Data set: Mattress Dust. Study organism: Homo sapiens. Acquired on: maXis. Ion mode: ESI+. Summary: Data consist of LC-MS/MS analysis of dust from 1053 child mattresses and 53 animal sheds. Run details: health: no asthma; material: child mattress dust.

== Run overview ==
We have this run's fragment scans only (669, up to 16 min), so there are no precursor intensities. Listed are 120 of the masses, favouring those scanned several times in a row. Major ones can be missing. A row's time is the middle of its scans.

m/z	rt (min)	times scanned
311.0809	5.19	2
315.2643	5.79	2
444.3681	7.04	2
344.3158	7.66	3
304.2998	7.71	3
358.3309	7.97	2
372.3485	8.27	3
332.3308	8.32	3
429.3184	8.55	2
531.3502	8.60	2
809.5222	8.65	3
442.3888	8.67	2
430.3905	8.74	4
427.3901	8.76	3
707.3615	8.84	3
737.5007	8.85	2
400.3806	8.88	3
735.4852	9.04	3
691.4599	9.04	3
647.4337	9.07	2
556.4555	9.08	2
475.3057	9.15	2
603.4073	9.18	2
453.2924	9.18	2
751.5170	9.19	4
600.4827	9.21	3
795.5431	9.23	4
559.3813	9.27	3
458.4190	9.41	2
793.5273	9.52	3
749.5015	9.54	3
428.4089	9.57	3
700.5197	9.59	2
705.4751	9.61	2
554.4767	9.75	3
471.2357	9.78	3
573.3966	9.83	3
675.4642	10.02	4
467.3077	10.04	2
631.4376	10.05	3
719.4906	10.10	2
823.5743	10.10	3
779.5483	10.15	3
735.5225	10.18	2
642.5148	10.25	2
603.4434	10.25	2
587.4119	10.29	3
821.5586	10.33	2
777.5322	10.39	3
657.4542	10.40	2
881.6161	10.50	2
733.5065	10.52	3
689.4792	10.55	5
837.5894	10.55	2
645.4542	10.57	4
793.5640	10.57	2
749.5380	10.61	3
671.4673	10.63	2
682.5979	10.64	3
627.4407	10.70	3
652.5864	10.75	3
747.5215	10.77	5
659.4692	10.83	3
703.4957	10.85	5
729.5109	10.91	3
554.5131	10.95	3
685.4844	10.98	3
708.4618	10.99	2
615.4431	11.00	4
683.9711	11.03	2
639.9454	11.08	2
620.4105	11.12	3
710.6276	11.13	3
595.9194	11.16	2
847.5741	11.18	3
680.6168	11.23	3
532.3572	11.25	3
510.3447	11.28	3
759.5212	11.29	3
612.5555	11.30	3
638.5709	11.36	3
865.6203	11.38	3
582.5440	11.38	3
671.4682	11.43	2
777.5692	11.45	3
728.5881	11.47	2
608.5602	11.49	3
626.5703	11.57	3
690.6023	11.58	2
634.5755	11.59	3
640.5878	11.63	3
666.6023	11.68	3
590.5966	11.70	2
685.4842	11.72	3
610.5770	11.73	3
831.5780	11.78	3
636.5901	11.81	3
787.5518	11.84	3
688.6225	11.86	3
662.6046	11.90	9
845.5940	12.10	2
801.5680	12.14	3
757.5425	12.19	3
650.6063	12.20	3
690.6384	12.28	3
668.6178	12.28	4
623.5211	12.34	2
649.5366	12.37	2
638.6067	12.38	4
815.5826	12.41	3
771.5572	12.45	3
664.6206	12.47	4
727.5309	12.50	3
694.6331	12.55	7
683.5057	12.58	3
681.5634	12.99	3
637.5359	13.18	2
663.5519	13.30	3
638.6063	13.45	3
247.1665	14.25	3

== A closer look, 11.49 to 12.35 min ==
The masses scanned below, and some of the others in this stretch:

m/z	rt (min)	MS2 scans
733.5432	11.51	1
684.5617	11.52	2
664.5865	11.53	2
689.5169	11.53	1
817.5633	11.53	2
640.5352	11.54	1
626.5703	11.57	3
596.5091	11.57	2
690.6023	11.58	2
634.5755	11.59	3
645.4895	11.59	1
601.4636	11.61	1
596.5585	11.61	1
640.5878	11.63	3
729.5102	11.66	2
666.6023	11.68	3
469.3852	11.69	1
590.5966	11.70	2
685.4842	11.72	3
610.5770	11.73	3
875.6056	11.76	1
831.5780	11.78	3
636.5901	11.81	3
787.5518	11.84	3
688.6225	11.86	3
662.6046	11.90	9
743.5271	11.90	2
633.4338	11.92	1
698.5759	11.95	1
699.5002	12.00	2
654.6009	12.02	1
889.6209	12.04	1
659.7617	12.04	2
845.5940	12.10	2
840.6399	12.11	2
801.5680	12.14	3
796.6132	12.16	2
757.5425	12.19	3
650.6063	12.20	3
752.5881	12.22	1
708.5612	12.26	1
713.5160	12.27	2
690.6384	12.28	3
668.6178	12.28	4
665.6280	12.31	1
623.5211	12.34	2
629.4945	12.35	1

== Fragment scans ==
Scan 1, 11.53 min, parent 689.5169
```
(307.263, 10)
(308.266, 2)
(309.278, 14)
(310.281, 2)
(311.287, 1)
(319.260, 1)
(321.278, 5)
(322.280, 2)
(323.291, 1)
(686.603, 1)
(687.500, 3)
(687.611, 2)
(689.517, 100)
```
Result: C36H74NaO10+; most likely C36H74O10 as [M+Na]+. No structure assigned. Another ion of the same compound would help confirm this.

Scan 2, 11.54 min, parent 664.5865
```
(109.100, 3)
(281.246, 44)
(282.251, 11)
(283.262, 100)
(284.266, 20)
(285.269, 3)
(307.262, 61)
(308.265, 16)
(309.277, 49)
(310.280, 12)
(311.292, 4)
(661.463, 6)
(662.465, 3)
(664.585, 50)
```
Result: Ion formula probably C41H78NO5+.
Annotated peaks: m/z 664.585 precursor; m/z 311.292 C20H39O2+; m/z 309.277 C20H37O2+; m/z 307.262 C20H35O2+; m/z 283.262 C18H35O2+; m/z 281.246 C18H33O2+

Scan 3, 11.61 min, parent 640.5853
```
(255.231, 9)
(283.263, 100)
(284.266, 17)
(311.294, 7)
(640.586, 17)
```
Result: Ion formula probably C39H78NO5+.
Annotated peaks: m/z 640.586 precursor; m/z 311.294 C20H39O2+; m/z 283.263 C18H35O2+; m/z 255.231 C16H31O2+

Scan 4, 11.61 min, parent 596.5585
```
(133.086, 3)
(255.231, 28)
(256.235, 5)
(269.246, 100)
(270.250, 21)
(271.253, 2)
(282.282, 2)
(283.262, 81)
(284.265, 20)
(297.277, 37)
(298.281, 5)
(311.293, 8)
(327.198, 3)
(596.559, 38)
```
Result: Composition C37H74NO4+; not identified further.
Annotated peaks: m/z 596.559 precursor; m/z 311.293 C20H39O2+; m/z 297.277 C19H37O2+; m/z 283.262 C18H35O2+; m/z 269.246 C17H33O2+; m/z 255.231 C16H31O2+

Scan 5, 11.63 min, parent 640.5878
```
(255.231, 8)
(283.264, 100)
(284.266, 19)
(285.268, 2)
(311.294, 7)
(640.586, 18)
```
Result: Ion formula probably C39H78NO5+.
Annotated peaks: m/z 640.586 precursor; m/z 311.294 C20H39O2+; m/z 283.264 C18H35O2+; m/z 255.231 C16H31O2+

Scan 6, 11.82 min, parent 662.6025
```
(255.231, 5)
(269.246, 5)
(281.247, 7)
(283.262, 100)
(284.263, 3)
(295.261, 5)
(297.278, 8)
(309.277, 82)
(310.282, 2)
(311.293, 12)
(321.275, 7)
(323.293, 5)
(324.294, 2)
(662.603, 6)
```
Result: [M]+ of C42H80NO4; a weak lead is dimethyl-bis[2-[(Z)-octadec-9-enoyl]oxyethyl]azanium, CCCCCCCCC=CCCCCCCCC(=O)OCC[N+](C)(C)CCOC(=O)CCCCCCCC=CCCCCCCCC or something close to it. A better scan would help confirm this.
Annotated peaks: m/z 662.603 precursor; m/z 323.293 C21H39O2+; m/z 321.275 C21H37O2+; m/z 311.293 C20H39O2+; m/z 309.277 C20H37O2+; m/z 297.278 C19H37O2+; m/z 295.261 C19H35O2+; m/z 283.262 C18H35O2+; m/z 281.247 C18H33O2+; m/z 269.246 C17H33O2+; m/z 255.231 C16H31O2+

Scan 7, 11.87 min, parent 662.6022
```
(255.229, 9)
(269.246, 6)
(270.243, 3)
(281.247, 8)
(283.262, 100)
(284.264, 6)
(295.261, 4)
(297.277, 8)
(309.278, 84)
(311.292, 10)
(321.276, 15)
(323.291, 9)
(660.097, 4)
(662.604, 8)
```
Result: Formula candidates: C42H80NO4+, score 0.24. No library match.

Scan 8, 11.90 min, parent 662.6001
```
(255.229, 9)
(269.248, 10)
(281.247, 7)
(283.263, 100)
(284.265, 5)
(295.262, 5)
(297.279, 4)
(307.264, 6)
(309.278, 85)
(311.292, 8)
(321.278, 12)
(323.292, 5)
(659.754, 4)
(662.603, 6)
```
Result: Ion formula probably C42H80NO4+. A better scan would help confirm this.
Annotated peaks: m/z 662.603 precursor; m/z 323.292 C21H39O2+; m/z 321.278 C21H37O2+; m/z 311.292 C20H39O2+; m/z 309.278 C20H37O2+; m/z 307.264 C20H35O2+; m/z 297.279 C19H37O2+; m/z 295.262 C19H35O2+; m/z 283.263 C18H35O2+; m/z 281.247 C18H33O2+; m/z 269.248 C17H33O2+; m/z 255.229 C16H31O2+
Candidates for C42H80NO4 [M]+, with the chance of each: dimethyl-bis[2-[(Z)-octadec-9-enoyl]oxyethyl]azanium, CCCCCCCCC=CCCCCCCCC(=O)OCC[N+](C)(C)CCOC(=O)CCCCCCCC=CCCCCCCCC (0.36); not listed (0.64)

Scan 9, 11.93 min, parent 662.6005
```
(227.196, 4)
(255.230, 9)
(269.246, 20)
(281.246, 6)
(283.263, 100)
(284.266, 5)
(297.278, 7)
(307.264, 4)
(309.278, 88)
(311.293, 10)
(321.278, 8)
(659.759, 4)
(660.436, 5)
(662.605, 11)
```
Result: Ion formula probably C42H80NO4+. A better scan would help confirm this.
Annotated peaks: m/z 662.605 precursor; m/z 321.278 C21H37O2+; m/z 311.293 C20H39O2+; m/z 309.278 C20H37O2+; m/z 307.264 C20H35O2+; m/z 297.278 C19H37O2+; m/z 283.263 C18H35O2+; m/z 281.246 C18H33O2+; m/z 269.246 C17H33O2+; m/z 255.230 C16H31O2+
Candidates for C42H80NO4 [M]+, with the chance of each: dimethyl-bis[2-[(Z)-octadec-9-enoyl]oxyethyl]azanium, CCCCCCCCC=CCCCCCCCC(=O)OCC[N+](C)(C)CCOC(=O)CCCCCCCC=CCCCCCCCC (0.42); not listed (0.58)

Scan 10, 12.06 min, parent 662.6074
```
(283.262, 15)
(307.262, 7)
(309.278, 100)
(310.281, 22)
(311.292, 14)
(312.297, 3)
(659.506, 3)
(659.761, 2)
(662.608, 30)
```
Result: [M]+ of C42H80NO4; a weak lead is dimethyl-bis[2-[(Z)-octadec-9-enoyl]oxyethyl]azanium, CCCCCCCCC=CCCCCCCCC(=O)OCC[N+](C)(C)CCOC(=O)CCCCCCCC=CCCCCCCCC or something close to it.
Annotated peaks: m/z 662.608 precursor; m/z 311.292 C20H39O2+; m/z 309.278 C20H37O2+; m/z 307.262 C20H35O2+; m/z 283.262 C18H35O2+

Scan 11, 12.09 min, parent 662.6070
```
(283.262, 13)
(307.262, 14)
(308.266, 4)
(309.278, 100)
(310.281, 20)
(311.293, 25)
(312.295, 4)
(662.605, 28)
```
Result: [M]+ of C42H80NO4; a weak lead is dimethyl-bis[2-[(Z)-octadec-9-enoyl]oxyethyl]azanium, CCCCCCCCC=CCCCCCCCC(=O)OCC[N+](C)(C)CCOC(=O)CCCCCCCC=CCCCCCCCC or something close to it. Class: Fatty Acyls.
Annotated peaks: m/z 662.605 precursor; m/z 311.293 C20H39O2+; m/z 309.278 C20H37O2+; m/z 307.262 C20H35O2+; m/z 283.262 C18H35O2+

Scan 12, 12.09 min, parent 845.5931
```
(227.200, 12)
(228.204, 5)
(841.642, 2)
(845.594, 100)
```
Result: [M+Na]+ of C44H86O13; a weak lead is CCCCCCCCCCCC(=O)OCCOCCOCCOCCOCCOCCOCCOCCOCCOCCOC(=O)CCCCCCCCCCC or something close to it. Another ion of the same compound would help confirm this.
Annotated peaks: m/z 845.594 precursor; m/z 227.200 C14H27O2+

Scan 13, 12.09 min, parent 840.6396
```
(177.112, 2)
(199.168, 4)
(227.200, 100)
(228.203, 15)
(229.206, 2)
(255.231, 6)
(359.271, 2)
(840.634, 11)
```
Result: Elutes with scan 12, and together they fit one molecule, C44H86O13, as [M+Na]+ there and [M+NH4]+ here. [M+NH4]+ of C44H86O13; a weak lead is CCCCCCCCCCCC(=O)OCCOCCOCCOCCOCCOCCOCCOCCOCCOCCOC(=O)CCCCCCCCCCC or something close to it.
Annotated peaks: m/z 840.634 precursor; m/z 255.231 C16H31O2+; m/z 227.200 C14H27O2+
Candidates for C44H86O13 [M+NH4]+, with the chance of each: CCCCCCCCCCCC(=O)OCCOCCOCCOCCOCCOCCOCCOCCOCCOCCOC(=O)CCCCCCCCCCC (0.39); CCCCCCCCCCCCCC(=O)OCCOCCOCCOCCOCCOCCOCCOCCOCCOCCOC(=O)CCCCCCCCC (in silico) (0.07); not listed (0.54)

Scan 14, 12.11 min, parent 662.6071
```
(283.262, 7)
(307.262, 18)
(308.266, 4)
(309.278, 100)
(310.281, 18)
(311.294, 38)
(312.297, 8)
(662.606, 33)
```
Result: [M]+ of C42H80NO4; a weak lead is dimethyl-bis[2-[(Z)-octadec-9-enoyl]oxyethyl]azanium, CCCCCCCCC=CCCCCCCCC(=O)OCC[N+](C)(C)CCOC(=O)CCCCCCCC=CCCCCCCCC or something close to it. Class: Fatty Acyls.
Annotated peaks: m/z 662.606 precursor; m/z 311.294 C20H39O2+; m/z 309.278 C20H37O2+; m/z 307.262 C20H35O2+; m/z 283.262 C18H35O2+

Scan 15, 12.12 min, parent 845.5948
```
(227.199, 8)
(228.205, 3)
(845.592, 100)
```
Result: [M+Na]+ of C44H86O13; a weak lead is CCCCCCCCCCCC(=O)OCCOCCOCCOCCOCCOCCOCCOCCOCCOCCOC(=O)CCCCCCCCCCC or something close to it. Another ion of the same compound would help confirm this.
Annotated peaks: m/z 845.592 precursor; m/z 227.199 C14H27O2+

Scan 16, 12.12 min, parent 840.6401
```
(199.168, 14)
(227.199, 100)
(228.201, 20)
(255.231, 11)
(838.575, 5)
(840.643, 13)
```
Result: Elutes with scan 12, and the two masses fit one molecule, C44H86O13, as [M+Na]+ there and [M+NH4]+ here. [M+NH4]+ of C44H86O13; a weak lead is CCCCCCCCCCCC(=O)OCCOCCOCCOCCOCCOCCOCCOCCOCCOCCOC(=O)CCCCCCCCCCC or something close to it.
Annotated peaks: m/z 840.643 precursor; m/z 255.231 C16H31O2+; m/z 227.199 C14H27O2+; m/z 199.168 C12H23O2+
Candidates for C44H86O13 [M+NH4]+, with the chance of each: CCCCCCCCCCCC(=O)OCCOCCOCCOCCOCCOCCOCCOCCOCCOCCOC(=O)CCCCCCCCCCC (0.39); CCCCCCCCCCCCCC(=O)OCCOCCOCCOCCOCCOCCOCCOCCOCCOCCOC(=O)CCCCCCCCC (in silico) (0.07); not listed (0.54)

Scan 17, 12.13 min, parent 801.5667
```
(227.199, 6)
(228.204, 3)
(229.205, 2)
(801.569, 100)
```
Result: [M+Na]+ of C42H82O12; a weak lead is CCCCCCCCCCCC(=O)OCCOCCOCCOCCOCCOCCOCCOCCOCCOC(=O)CCCCCCCCCCC or something close to it. Another ion of the same compound would help confirm this.
Annotated peaks: m/z 801.569 precursor; m/z 227.199 C14H27O2+

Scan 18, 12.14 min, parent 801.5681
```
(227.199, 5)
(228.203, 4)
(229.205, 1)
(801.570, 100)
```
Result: [M+Na]+ of C42H82O12; a weak lead is CCCCCCCCCCCC(=O)OCCOCCOCCOCCOCCOCCOCCOCCOCCOC(=O)CCCCCCCCCCC or something close to it. Another ion of the same compound would help confirm this.
Annotated peaks: m/z 801.570 precursor; m/z 227.199 C14H27O2+

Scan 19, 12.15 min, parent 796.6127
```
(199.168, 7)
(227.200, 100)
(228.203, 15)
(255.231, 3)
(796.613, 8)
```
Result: Appears at about the same time as scan 17, and together they fit one molecule, C42H82O12, as [M+Na]+ there and [M+NH4]+ here. [M+NH4]+ of C42H82O12; a weak lead is CCCCCCCCCCCC(=O)OCCOCCOCCOCCOCCOCCOCCOCCOCCOC(=O)CCCCCCCCCCC or something close to it. A better scan would help confirm this.
Annotated peaks: m/z 796.613 precursor; m/z 227.200 C14H27O2+; m/z 199.168 C12H23O2+

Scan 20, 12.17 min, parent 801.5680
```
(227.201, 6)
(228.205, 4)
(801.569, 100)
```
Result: [M+Na]+ of C42H82O12; a weak lead is CCCCCCCCCCCC(=O)OCCOCCOCCOCCOCCOCCOCCOCCOCCOC(=O)CCCCCCCCCCC or something close to it. Another ion of the same compound would help confirm this.
Annotated peaks: m/z 801.569 precursor; m/z 227.201 C14H27O2+

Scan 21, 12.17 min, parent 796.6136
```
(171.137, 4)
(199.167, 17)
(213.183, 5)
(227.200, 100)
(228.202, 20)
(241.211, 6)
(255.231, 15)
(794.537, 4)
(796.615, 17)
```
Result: Comes out with scan 17, and the two masses fit one molecule, C42H82O12, as [M+Na]+ there and [M+NH4]+ here. [M+NH4]+ of C42H82O12; a weak lead is CCCCCCCCCCCC(=O)OCCOCCOCCOCCOCCOCCOCCOCCOCCOC(=O)CCCCCCCCCCC or something close to it.
Annotated peaks: m/z 796.615 precursor; m/z 255.231 C16H31O2+; m/z 227.200 C14H27O2+; m/z 213.183 C13H25O2+; m/z 199.167 C12H23O2+; m/z 171.137 C10H19O2+

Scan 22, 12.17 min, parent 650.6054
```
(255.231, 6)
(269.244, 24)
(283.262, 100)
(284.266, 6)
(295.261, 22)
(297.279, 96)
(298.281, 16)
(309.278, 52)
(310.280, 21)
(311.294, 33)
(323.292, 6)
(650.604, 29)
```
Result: Composition C41H80NO4+; not identified further. Another ion of the same compound would help confirm this.
Annotated peaks: m/z 650.604 precursor; m/z 323.292 C21H39O2+; m/z 311.294 C20H39O2+; m/z 309.278 C20H37O2+; m/z 297.279 C19H37O2+; m/z 295.261 C19H35O2+; m/z 283.262 C18H35O2+; m/z 269.244 C17H33O2+; m/z 255.231 C16H31O2+

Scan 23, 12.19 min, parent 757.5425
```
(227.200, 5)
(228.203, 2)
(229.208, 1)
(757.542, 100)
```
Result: C40H78NaO11+; most likely C40H78O11 as [M+Na]+. No structure assigned. Class: Glycerolipids. Another ion of the same compound would help confirm this.
Annotated peaks: m/z 757.542 precursor; m/z 227.200 C14H27O2+

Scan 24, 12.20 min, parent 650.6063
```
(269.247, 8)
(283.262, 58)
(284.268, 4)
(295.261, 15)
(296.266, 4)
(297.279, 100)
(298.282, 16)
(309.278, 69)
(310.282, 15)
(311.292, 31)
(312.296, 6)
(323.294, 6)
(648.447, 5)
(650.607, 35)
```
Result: Composition C41H80NO4+; not identified further. Another ion of the same compound would help confirm this.
Annotated peaks: m/z 650.607 precursor; m/z 323.294 C21H39O2+; m/z 311.292 C20H39O2+; m/z 309.278 C20H37O2+; m/z 297.279 C19H37O2+; m/z 295.261 C19H35O2+; m/z 283.262 C18H35O2+; m/z 269.247 C17H33O2+

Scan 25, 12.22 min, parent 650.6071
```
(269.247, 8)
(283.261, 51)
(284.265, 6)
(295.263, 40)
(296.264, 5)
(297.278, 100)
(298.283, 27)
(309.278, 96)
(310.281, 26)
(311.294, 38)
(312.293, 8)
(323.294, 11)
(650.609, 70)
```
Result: Composition C41H80NO4+; not identified further. Another ion of the same compound would help confirm this.
Annotated peaks: m/z 650.609 precursor; m/z 323.294 C21H39O2+; m/z 312.293 C19H38NO2+; m/z 311.294 C20H39O2+; m/z 309.278 C20H37O2+; m/z 297.278 C19H37O2+; m/z 295.263 C19H35O2+; m/z 283.261 C18H35O2+; m/z 269.247 C17H33O2+

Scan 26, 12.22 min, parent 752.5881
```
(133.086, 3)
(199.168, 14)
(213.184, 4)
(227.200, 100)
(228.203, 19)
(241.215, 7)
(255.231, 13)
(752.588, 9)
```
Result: Comes out with scan 23, and the two masses fit one molecule, C40H78O11, as [M+Na]+ there and [M+NH4]+ here. [M+NH4]+ of C40H78O11; a weak lead is CCCCCCCCCCCC(=O)OCCOCCOCCOCCOCCOCCOCCOCCOC(=O)CCCCCCCCCCC or something close to it.
Annotated peaks: m/z 752.588 precursor; m/z 255.231 C16H31O2+; m/z 241.215 C15H29O2+; m/z 227.200 C14H27O2+; m/z 199.168 C12H23O2+

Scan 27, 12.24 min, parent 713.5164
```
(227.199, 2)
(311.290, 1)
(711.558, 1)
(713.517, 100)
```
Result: Composition C38H74NaO10+; not identified further. Another ion of the same compound would help confirm this.

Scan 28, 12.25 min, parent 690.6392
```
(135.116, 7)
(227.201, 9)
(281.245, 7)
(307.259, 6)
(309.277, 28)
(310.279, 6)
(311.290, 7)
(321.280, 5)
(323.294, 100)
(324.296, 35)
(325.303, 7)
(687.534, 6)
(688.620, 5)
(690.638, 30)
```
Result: Ion formula probably C44H84NO4+.
Annotated peaks: m/z 690.638 precursor; m/z 323.294 C21H39O2+; m/z 321.280 C21H37O2+; m/z 309.277 C20H37O2+; m/z 307.259 C20H35O2+; m/z 281.245 C18H33O2+; m/z 227.201 C14H27O2+; m/z 135.116 C10H15+
Candidates for C44H84NO4 [M]+, with the chance of each: dimethyl-bis(2-octadec-9-enoyloxypropyl)azanium, CCCCCCCCC=CCCCCCCCC(=O)OC(C)C[N+](C)(C)CC(C)OC(=O)CCCCCCCC=CCCCCCCCC (0.15); dimethyl-bis[3-[(Z)-octadec-9-enoyl]oxypropyl]azanium, CCCCCCCCC=CCCCCCCCC(=O)OCCC[N+](C)(C)CCCOC(=O)CCCCCCCC=CCCCCCCCC (0.14); not listed (0.71)

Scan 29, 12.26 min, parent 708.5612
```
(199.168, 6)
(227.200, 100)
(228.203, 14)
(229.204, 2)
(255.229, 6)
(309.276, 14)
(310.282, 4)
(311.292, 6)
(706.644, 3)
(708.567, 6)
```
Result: C38H78NO10+; most likely C38H74O10 as [M+NH4]+. No structure assigned. Class: Glycerolipids.
Annotated peaks: m/z 708.567 precursor; m/z 311.292 C20H39O2+; m/z 309.276 C20H37O2+; m/z 255.229 C16H31O2+; m/z 227.200 C14H27O2+; m/z 199.168 C12H23O2+
Candidates for C38H74O10 [M+NH4]+, with the chance of each: CCCCCCCCCCCC(=O)OCCOCCOCCOCCOCCOCCOCCOC(=O)CCCCCCCCCCC (0.48); not listed (0.52)

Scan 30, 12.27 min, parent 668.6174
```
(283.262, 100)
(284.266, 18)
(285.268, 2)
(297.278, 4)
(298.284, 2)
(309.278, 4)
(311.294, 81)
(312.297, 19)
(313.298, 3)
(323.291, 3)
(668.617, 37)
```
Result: Ion formula probably C41H82NO5+.
Annotated peaks: m/z 668.617 precursor; m/z 311.294 C20H39O2+; m/z 297.278 C19H37O2+; m/z 283.262 C18H35O2+

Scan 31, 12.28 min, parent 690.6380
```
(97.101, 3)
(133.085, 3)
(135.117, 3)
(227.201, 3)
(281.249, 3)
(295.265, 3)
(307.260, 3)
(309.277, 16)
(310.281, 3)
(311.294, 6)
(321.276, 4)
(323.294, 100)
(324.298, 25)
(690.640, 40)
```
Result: Ion formula probably C44H84NO4+.
Annotated peaks: m/z 690.640 precursor; m/z 323.294 C21H39O2+; m/z 321.276 C21H37O2+; m/z 311.294 C20H39O2+; m/z 309.277 C20H37O2+
Candidates for C44H84NO4 [M]+, with the chance of each: dimethyl-bis(2-octadec-9-enoyloxypropyl)azanium, CCCCCCCCC=CCCCCCCCC(=O)OC(C)C[N+](C)(C)CC(C)OC(=O)CCCCCCCC=CCCCCCCCC (0.15); dimethyl-bis[3-[(Z)-octadec-9-enoyl]oxypropyl]azanium, CCCCCCCCC=CCCCCCCCC(=O)OCCC[N+](C)(C)CCCOC(=O)CCCCCCCC=CCCCCCCCC (0.14); not listed (0.71)

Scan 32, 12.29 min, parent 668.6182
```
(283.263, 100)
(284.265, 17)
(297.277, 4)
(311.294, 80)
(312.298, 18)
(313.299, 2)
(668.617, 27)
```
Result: Ion formula probably C41H82NO5+.
Annotated peaks: m/z 668.617 precursor; m/z 311.294 C20H39O2+; m/z 283.263 C18H35O2+

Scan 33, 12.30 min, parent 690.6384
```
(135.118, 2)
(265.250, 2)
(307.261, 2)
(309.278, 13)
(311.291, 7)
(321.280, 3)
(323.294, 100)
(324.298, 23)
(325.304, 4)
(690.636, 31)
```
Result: Ion formula probably C44H84NO4+.
Annotated peaks: m/z 690.636 precursor; m/z 323.294 C21H39O2+; m/z 311.291 C20H39O2+; m/z 309.278 C20H37O2+
Candidates for C44H84NO4 [M]+, with the chance of each: dimethyl-bis(2-octadec-9-enoyloxypropyl)azanium, CCCCCCCCC=CCCCCCCCC(=O)OC(C)C[N+](C)(C)CC(C)OC(=O)CCCCCCCC=CCCCCCCCC (0.15); dimethyl-bis[3-[(Z)-octadec-9-enoyl]oxypropyl]azanium, CCCCCCCCC=CCCCCCCCC(=O)OCCC[N+](C)(C)CCCOC(=O)CCCCCCCC=CCCCCCCCC (0.14); not listed (0.71)

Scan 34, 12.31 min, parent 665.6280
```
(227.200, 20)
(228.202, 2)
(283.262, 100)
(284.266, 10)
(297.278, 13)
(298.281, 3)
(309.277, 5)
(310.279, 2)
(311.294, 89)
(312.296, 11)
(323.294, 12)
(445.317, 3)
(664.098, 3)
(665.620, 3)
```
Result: C42H82NO4+; most likely C42H82NO4 as [M]+. No structure assigned. The selected precursor is its M+1 isotope peak.

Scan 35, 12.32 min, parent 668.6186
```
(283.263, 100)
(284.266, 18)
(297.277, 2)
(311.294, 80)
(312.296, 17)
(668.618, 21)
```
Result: Ion formula probably C41H82NO5+.
Annotated peaks: m/z 668.618 precursor; m/z 311.294 C20H39O2+; m/z 283.263 C18H35O2+

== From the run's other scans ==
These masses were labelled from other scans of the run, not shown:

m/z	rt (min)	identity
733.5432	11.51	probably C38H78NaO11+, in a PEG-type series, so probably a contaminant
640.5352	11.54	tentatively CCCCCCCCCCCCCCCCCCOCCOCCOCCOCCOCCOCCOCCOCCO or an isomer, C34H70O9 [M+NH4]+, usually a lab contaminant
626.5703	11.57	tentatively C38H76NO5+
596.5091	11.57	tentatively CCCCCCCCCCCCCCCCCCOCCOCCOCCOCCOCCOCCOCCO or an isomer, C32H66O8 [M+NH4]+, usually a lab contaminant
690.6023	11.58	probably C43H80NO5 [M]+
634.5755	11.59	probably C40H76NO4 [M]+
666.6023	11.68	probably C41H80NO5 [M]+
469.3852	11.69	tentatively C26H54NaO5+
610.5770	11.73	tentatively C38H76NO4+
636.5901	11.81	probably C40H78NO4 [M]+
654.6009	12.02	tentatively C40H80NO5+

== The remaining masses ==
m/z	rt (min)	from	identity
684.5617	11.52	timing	probably [M+NH4]+ of the molecule that gives 689.5169 (C36H74O10), in a PEG-type series, so probably a contaminant
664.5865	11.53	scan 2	tentatively C41H78NO5+
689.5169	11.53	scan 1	probably C36H74O10 [M+Na]+, in a PEG-type series, so probably a contaminant
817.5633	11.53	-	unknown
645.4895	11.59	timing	probably [M+Na]+ of the molecule that gives 640.5352 (tentatively CCCCCCCCCCCCCCCCCCOCCOCCOCCOCCOCCOCCOCCOCCO or an isomer), usually a lab contaminant
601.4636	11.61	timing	probably [M+Na]+ of the molecule that gives 596.5091 (tentatively CCCCCCCCCCCCCCCCCCOCCOCCOCCOCCOCCOCCOCCO or an isomer), usually a lab contaminant
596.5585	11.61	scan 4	C37H74NO4+
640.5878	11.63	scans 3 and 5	tentatively C39H78NO5+
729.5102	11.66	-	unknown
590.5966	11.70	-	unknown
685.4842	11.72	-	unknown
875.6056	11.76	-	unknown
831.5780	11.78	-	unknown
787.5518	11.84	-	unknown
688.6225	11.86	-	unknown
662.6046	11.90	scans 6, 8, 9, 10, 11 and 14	tentatively dimethyl-bis[2-[(Z)-octadec-9-enoyl]oxyethyl]azanium or an isomer, C42H80NO4 [M]+, usually a lab contaminant
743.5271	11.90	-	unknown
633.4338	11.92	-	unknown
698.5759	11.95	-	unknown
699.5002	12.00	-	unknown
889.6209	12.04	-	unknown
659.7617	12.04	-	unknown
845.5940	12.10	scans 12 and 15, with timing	probably [M+Na]+ of the molecule that gives 840.6399 (C44H86O13), usually a lab contaminant
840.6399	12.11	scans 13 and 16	tentatively CCCCCCCCCCCC(=O)OCCOCCOCCOCCOCCOCCOCCOCCOCCOCCOC(=O)CCCCCCCCCCC or an isomer, C44H86O13 [M+NH4]+, usually a lab contaminant
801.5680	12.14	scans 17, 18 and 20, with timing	probably [M+Na]+ of the molecule that gives 796.6132 (C42H82O12), usually a lab contaminant
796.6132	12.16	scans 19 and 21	tentatively CCCCCCCCCCCC(=O)OCCOCCOCCOCCOCCOCCOCCOCCOCCOC(=O)CCCCCCCCCCC or an isomer, C42H82O12 [M+NH4]+, usually a lab contaminant
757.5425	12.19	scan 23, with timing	probably [M+Na]+ of the molecule that gives 752.5881 (C40H78O11), usually a lab contaminant
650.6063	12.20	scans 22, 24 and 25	probably C41H80NO4+
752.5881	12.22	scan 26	tentatively CCCCCCCCCCCC(=O)OCCOCCOCCOCCOCCOCCOCCOCCOC(=O)CCCCCCCCCCC or an isomer, C40H78O11 [M+NH4]+, usually a lab contaminant
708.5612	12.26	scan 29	probably C38H74O10 [M+NH4]+
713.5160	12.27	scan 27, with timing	probably [M+Na]+ of the molecule that gives 708.5612 (C38H74O10)
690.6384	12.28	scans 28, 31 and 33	tentatively C44H84NO4+
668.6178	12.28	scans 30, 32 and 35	tentatively C41H82NO5+
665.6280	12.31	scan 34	perhaps an isotope peak of C42H82NO4+
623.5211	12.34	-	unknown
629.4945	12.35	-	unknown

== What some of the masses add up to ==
- At 11.53 min, 2 masses probably come from one molecule, C36H74O10, in a PEG-type series, so probably a contaminant: 689.5169 [M+Na]+ and 684.5617 [M+NH4]+.
- At 11.54 min, 2 masses probably come from one molecule, tentatively CCCCCCCCCCCCCCCCCCOCCOCCOCCOCCOCCOCCOCCOCCO or an isomer (C34H70O9), usually a lab contaminant: 640.5352 [M+NH4]+ and 645.4895 [M+Na]+.
- At 11.57 min, 2 masses probably come from one molecule, tentatively CCCCCCCCCCCCCCCCCCOCCOCCOCCOCCOCCOCCOCCO or an isomer (C32H66O8), usually a lab contaminant: 596.5091 [M+NH4]+ and 601.4636 [M+Na]+.
- At 12.11 min, 2 masses probably come from one molecule, tentatively CCCCCCCCCCCC(=O)OCCOCCOCCOCCOCCOCCOCCOCCOCCOCCOC(=O)CCCCCCCCCCC or an isomer (C44H86O13), usually a lab contaminant: 840.6399 [M+NH4]+ and 845.5940 [M+Na]+.
- At 12.16 min, 2 masses probably come from one molecule, tentatively CCCCCCCCCCCC(=O)OCCOCCOCCOCCOCCOCCOCCOCCOCCOC(=O)CCCCCCCCCCC or an isomer (C42H82O12), usually a lab contaminant: 796.6132 [M+NH4]+ and 801.5680 [M+Na]+.
- At 12.22 min, 2 masses probably come from one molecule, tentatively CCCCCCCCCCCC(=O)OCCOCCOCCOCCOCCOCCOCCOCCOC(=O)CCCCCCCCCCC or an isomer (C40H78O11), usually a lab contaminant: 752.5881 [M+NH4]+ and 757.5425 [M+Na]+.
- At 12.26 min, 2 masses probably come from one molecule, C38H74O10: 708.5612 [M+NH4]+ and 713.5160 [M+Na]+.